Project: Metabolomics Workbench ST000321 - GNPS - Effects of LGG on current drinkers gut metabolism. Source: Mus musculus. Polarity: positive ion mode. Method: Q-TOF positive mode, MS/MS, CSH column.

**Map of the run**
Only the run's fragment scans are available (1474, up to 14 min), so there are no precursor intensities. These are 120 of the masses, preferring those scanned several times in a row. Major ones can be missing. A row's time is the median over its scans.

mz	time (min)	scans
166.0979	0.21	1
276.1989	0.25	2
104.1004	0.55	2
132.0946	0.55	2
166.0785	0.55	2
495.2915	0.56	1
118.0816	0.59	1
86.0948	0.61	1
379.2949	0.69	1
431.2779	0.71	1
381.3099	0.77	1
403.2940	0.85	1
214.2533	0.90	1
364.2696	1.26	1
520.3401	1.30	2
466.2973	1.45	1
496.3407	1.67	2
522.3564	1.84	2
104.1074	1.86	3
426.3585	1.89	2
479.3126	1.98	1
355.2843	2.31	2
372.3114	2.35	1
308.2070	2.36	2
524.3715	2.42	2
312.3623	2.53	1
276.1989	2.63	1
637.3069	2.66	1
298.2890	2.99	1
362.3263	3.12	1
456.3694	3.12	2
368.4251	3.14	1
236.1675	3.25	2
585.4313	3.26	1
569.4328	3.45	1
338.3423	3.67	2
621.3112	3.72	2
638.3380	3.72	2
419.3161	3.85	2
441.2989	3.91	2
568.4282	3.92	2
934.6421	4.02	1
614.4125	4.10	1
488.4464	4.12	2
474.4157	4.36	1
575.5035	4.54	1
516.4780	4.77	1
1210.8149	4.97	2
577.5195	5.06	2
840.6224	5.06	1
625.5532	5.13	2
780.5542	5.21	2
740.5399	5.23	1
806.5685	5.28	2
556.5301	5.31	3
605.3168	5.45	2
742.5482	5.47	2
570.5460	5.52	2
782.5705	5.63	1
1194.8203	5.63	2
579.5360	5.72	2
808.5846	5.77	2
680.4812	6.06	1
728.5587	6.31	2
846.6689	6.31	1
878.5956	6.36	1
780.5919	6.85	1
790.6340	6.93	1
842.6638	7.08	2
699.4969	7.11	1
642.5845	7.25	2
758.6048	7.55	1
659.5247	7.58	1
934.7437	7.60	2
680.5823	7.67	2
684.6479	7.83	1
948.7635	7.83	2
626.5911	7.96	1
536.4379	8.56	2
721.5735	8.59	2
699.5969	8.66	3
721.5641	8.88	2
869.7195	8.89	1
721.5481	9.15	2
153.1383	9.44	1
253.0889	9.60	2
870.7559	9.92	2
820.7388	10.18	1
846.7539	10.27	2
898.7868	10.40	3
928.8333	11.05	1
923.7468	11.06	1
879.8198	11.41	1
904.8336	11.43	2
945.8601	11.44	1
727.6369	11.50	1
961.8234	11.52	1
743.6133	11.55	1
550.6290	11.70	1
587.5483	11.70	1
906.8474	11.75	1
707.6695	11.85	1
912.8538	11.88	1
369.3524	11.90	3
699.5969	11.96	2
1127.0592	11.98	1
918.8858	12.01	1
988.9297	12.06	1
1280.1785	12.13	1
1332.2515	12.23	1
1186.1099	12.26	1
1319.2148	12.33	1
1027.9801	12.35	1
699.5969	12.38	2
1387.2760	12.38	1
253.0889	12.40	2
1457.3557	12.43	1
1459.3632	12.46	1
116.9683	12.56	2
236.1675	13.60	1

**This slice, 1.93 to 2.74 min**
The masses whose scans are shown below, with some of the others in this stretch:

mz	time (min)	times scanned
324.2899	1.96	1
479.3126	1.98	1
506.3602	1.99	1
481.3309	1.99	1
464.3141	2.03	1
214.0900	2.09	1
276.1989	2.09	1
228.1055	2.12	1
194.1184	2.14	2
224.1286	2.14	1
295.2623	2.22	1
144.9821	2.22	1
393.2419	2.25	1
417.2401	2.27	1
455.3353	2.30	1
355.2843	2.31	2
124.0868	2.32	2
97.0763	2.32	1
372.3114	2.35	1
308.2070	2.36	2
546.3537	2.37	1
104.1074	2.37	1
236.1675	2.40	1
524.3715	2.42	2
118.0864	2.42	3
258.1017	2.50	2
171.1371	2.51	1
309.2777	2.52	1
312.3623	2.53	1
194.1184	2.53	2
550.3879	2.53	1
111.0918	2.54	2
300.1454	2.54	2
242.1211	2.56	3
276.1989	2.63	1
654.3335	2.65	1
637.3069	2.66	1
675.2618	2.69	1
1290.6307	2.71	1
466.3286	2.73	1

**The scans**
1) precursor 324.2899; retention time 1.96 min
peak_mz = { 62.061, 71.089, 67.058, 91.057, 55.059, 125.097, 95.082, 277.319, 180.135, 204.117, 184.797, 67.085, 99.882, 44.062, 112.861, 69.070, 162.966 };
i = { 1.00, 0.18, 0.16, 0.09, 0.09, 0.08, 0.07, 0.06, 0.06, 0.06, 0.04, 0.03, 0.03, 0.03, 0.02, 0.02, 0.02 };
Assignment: Level 3: NAE 18:2 | C20H37NO2 | [M+H]+.

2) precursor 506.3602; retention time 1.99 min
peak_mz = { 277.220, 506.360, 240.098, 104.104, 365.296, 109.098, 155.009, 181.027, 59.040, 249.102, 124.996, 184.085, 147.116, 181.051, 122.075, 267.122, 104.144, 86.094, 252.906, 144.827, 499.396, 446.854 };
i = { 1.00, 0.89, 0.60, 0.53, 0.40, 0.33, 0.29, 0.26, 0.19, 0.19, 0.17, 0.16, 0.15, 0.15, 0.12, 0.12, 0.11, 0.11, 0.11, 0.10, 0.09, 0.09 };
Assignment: Ion formula probably C26H53NO6P+.

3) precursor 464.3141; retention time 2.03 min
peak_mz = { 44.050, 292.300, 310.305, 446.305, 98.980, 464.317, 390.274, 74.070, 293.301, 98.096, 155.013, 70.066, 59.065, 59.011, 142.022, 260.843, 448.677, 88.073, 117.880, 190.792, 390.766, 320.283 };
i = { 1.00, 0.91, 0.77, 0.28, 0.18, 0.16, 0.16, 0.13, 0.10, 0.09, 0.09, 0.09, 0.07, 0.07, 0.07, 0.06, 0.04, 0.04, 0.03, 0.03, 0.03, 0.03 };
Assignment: Tentatively the lipid CAR 18:1 (C25H47NO4, [M+K]+). This ion alone may not settle the call.

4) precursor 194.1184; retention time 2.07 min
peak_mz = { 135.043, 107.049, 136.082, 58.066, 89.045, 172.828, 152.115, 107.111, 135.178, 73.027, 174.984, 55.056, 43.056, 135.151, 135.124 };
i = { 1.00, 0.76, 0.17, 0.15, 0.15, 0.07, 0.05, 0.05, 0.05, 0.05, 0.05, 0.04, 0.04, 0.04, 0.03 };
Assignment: Losses from the precursor: C3H9N to 135.043. Likely formula C11H16NO2 ([M]+, ion C11H16NO2+). A better scan would help confirm this.
Possible structures for C11H16NO2 [M]+ (probability): 0.46 (4-carboxyphenyl)methyl-trimethylazanium, C[N+](C)(C)Cc1ccc(C(=O)O)cc1 | 0.05 (3-carboxyphenyl)methyl-trimethylazanium, C[N+](C)(C)Cc1cccc(C(=O)O)c1 | 0.49 none of these

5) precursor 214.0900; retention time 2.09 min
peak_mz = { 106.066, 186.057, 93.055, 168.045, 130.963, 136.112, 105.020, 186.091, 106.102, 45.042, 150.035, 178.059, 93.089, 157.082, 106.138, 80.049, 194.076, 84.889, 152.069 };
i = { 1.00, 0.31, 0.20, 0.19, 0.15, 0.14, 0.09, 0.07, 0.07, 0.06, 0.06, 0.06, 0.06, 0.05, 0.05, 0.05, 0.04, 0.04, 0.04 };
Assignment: Losses from the precursor: C2H4 to 186.057. Ion formula probably C10H16NO2S+. This spectrum alone may not be enough to confirm it.

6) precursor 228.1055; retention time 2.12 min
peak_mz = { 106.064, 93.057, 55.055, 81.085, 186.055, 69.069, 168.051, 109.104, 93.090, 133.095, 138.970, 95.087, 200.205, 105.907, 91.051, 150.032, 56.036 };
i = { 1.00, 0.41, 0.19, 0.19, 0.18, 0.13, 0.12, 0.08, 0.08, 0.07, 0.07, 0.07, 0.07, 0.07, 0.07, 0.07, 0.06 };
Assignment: Ion formula probably C11H18NO2S+.

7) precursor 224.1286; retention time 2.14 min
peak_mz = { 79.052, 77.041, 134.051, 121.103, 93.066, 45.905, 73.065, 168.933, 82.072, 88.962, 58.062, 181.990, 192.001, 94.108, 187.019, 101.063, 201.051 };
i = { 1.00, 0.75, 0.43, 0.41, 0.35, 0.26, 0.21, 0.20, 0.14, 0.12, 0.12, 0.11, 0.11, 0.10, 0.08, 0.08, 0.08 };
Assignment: Ion formula C12H18NO3+; adduct and structure open. A better scan would help confirm this. Some main peaks are unassigned, so the spectrum may be mixed.

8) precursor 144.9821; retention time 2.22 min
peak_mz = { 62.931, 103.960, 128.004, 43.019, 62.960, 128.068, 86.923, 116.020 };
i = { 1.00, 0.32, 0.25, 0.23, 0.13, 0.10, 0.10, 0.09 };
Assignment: Likely inorganic or metal-containing ion.

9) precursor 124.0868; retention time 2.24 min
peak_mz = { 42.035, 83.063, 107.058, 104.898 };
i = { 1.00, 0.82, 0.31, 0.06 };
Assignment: Ion formula C6H10N3+; adduct and structure open. A better scan would help confirm this.

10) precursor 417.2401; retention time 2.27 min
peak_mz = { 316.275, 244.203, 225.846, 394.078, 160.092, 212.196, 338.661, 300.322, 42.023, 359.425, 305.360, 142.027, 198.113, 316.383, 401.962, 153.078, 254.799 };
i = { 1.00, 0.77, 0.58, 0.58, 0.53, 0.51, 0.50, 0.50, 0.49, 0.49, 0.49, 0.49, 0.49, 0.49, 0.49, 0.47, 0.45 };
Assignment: Ion formula probably C23H38KO4+. This ion alone may not settle the call. Some main peaks are unassigned, so the spectrum may be mixed.

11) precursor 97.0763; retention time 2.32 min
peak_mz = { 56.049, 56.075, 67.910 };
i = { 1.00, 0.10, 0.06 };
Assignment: Ion formula C5H9N2+; adduct and structure open.

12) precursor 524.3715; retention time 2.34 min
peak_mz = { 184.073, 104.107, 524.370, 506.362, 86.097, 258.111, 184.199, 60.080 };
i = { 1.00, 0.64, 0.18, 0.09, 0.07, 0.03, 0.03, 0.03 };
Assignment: [M+H]+ of LPC 18:0, C26H54NO7P (rule-based lipid annotation).

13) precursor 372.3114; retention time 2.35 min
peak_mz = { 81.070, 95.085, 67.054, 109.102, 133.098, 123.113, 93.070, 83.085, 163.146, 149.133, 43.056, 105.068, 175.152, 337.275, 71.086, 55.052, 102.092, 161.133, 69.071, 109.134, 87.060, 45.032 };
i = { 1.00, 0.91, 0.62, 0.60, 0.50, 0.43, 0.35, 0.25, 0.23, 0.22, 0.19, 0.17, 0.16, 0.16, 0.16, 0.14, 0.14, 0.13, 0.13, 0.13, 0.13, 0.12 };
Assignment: Likely formula C21H38O4 ([M+NH4]+, ion C21H42NO4+).

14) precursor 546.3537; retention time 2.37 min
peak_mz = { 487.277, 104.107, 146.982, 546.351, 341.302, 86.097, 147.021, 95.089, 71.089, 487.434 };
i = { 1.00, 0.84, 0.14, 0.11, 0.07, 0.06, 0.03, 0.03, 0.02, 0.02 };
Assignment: Comes out with scan 12, and together they fit one molecule, C26H54NO7P, as [M+H]+ there and [M+Na]+ here. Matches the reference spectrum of LPC 18:0: C26H54NO7P, ion [M+Na]+.

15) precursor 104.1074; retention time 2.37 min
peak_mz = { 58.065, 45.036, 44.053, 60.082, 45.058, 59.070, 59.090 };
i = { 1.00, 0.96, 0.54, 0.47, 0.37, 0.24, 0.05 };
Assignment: Losses from the precursor: C2H6O to 58.065. Ion formula C5H14NO+; adduct and structure open. Possibly formed in the source.

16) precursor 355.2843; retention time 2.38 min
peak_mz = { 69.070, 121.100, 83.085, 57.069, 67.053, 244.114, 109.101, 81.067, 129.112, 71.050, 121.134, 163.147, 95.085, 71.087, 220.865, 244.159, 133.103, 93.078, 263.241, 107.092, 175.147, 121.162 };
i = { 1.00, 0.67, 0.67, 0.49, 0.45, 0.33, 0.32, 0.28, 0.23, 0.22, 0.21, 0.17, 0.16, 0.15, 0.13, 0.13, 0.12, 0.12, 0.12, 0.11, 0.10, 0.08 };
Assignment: Appears at about the same time as scan 13, and the two masses fit one molecule, C21H38O4, as [M+NH4]+ there and [M+H]+ here. That would make the ion C21H39O4+.

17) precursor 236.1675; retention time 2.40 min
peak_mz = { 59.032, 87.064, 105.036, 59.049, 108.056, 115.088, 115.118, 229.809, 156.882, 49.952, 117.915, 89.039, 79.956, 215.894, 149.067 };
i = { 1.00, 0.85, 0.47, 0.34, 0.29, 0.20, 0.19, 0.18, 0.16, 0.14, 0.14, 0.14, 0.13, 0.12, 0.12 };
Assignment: Small ions: 59.049 C3H7O+.

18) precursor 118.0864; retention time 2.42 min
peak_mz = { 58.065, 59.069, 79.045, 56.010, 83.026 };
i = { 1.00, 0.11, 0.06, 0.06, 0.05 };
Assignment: Ion formula C5H12NO2+; adduct and structure open.

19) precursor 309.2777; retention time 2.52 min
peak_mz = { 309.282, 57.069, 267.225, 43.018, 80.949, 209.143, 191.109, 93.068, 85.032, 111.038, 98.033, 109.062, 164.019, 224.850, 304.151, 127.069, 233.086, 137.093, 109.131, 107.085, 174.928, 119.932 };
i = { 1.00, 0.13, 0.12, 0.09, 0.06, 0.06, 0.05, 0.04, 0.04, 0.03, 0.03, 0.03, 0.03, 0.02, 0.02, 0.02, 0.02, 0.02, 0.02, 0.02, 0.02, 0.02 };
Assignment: Small ions: 107.085 C8H11+, 57.069 C4H9+, 43.018 C2H3O+.

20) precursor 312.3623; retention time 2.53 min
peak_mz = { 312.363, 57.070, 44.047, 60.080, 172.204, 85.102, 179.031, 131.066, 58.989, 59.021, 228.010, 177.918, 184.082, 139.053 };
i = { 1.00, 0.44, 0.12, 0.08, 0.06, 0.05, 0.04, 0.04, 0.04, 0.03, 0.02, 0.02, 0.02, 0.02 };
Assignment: Fragments: 85.102 C6H13+, 57.070 C4H9+. Ion formula probably C21H46N+.

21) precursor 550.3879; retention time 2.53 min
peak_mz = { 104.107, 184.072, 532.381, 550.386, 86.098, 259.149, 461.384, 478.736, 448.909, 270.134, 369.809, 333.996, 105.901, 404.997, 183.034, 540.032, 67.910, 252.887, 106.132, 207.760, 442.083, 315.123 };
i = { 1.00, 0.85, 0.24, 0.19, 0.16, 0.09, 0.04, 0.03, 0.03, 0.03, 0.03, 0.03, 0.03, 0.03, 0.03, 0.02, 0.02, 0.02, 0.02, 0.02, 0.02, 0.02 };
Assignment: lysophosphatidylcholine; LPC 20:1; C28H56NO7P; [M+H]+.

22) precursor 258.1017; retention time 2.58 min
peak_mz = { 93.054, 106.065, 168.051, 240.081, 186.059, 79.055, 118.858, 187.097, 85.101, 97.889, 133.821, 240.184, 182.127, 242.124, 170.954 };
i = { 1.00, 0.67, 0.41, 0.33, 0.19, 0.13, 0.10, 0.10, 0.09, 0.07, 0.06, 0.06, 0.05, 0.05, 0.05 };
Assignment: Small ions: 106.065 C7H8N+, 93.054 C3H9O3+, 85.101 C6H13+.

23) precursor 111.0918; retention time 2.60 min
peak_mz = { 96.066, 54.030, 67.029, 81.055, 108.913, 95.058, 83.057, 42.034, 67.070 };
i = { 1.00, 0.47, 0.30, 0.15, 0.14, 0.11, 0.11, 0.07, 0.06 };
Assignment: Ion formula C6H11N2+; adduct and structure open. Some main peaks are unassigned, so the spectrum may be mixed.

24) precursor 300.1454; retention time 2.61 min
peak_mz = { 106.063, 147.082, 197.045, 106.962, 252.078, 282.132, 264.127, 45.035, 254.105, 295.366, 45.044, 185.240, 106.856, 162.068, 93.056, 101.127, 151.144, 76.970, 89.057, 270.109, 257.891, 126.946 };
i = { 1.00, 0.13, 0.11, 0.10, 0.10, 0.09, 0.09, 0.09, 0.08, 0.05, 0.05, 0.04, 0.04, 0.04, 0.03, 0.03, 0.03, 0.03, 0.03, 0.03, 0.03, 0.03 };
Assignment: Formula candidates: C14H22NO6+ 0.18.

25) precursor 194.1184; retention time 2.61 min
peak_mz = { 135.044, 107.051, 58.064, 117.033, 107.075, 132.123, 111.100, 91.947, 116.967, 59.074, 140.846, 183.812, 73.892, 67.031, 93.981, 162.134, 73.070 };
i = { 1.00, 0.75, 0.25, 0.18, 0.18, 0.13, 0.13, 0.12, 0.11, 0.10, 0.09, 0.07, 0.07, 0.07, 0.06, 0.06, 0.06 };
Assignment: Losses from the precursor: C3H9N to 135.044. Ion formula C11H16NO2+; adduct and structure open.

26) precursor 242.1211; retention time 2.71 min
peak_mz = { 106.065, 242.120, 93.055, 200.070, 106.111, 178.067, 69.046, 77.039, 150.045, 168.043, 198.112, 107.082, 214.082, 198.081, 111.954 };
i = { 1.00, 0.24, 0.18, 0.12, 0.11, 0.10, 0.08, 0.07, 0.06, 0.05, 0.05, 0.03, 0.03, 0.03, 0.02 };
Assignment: Likely formula C12H19NO2S ([M+H]+, ion C12H20NO2S+). A better scan would help confirm this.

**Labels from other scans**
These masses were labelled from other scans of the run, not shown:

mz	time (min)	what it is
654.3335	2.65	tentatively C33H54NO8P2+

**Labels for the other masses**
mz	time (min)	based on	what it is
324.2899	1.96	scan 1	NAE 18:2, C20H37NO2 [M+H]+
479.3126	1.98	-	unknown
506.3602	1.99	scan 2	tentatively C26H53NO6P+
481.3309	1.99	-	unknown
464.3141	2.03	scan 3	tentatively CAR 18:1, C25H47NO4 [M+K]+
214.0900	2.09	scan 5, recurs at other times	tentatively C10H16NO2S+ (perhaps background, or a peak's tail)
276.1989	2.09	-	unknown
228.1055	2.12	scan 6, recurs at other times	tentatively C11H18NO2S+ (perhaps background, or a peak's tail)
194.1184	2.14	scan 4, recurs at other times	probably C11H16NO2 [M]+ (perhaps background, or a peak's tail)
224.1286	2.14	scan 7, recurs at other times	probably C12H18NO3+ (the spectrum may be mixed) (perhaps background, or a peak's tail)
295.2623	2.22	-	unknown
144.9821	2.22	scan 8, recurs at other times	probably an inorganic or metal-containing ion (perhaps background, or a peak's tail)
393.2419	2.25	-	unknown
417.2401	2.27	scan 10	tentatively C23H38KO4+ (the spectrum may be mixed)
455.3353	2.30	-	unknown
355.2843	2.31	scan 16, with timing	probably [M+H]+ of the molecule that gives 372.3114 (C21H38O4)
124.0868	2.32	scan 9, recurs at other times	probably C6H10N3+ (perhaps background, or a peak's tail)
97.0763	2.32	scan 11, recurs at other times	C5H9N2+ (perhaps background, or a peak's tail)
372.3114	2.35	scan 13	probably C21H38O4 [M+NH4]+
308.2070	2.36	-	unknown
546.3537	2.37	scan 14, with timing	probably [M+Na]+ of the molecule that gives 524.3715 (LPC 18:0)
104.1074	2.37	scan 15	probably C5H14NO+
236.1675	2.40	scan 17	unknown
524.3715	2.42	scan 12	LPC 18:0, C26H54NO7P [M+H]+
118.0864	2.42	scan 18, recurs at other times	C5H12NO2+ (perhaps background, or a peak's tail)
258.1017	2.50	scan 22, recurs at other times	unknown (perhaps background, or a peak's tail)
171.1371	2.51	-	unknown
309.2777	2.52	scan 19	unknown
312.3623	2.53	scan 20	tentatively C21H46N+
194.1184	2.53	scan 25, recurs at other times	probably C11H16NO2+ (perhaps background, or a peak's tail)
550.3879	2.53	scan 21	LPC 20:1, C28H56NO7P [M+H]+
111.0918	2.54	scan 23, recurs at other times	probably C6H11N2+ (the spectrum may be mixed) (perhaps background, or a peak's tail)
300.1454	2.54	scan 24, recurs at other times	unknown (perhaps background, or a peak's tail)
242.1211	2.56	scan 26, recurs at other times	probably C12H19NO2S [M+H]+ (perhaps background, or a peak's tail)
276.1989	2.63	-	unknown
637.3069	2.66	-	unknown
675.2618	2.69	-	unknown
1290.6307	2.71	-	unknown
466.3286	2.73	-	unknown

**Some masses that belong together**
- At 2.35 min, 2 masses probably come from one molecule, C21H38O4: 372.3114 [M+NH4]+ and 355.2843 [M+H]+.
- At 2.42 min, 2 masses probably come from one molecule, LPC 18:0 (C26H54NO7P): 524.3715 [M+H]+ and 546.3537 [M+Na]+.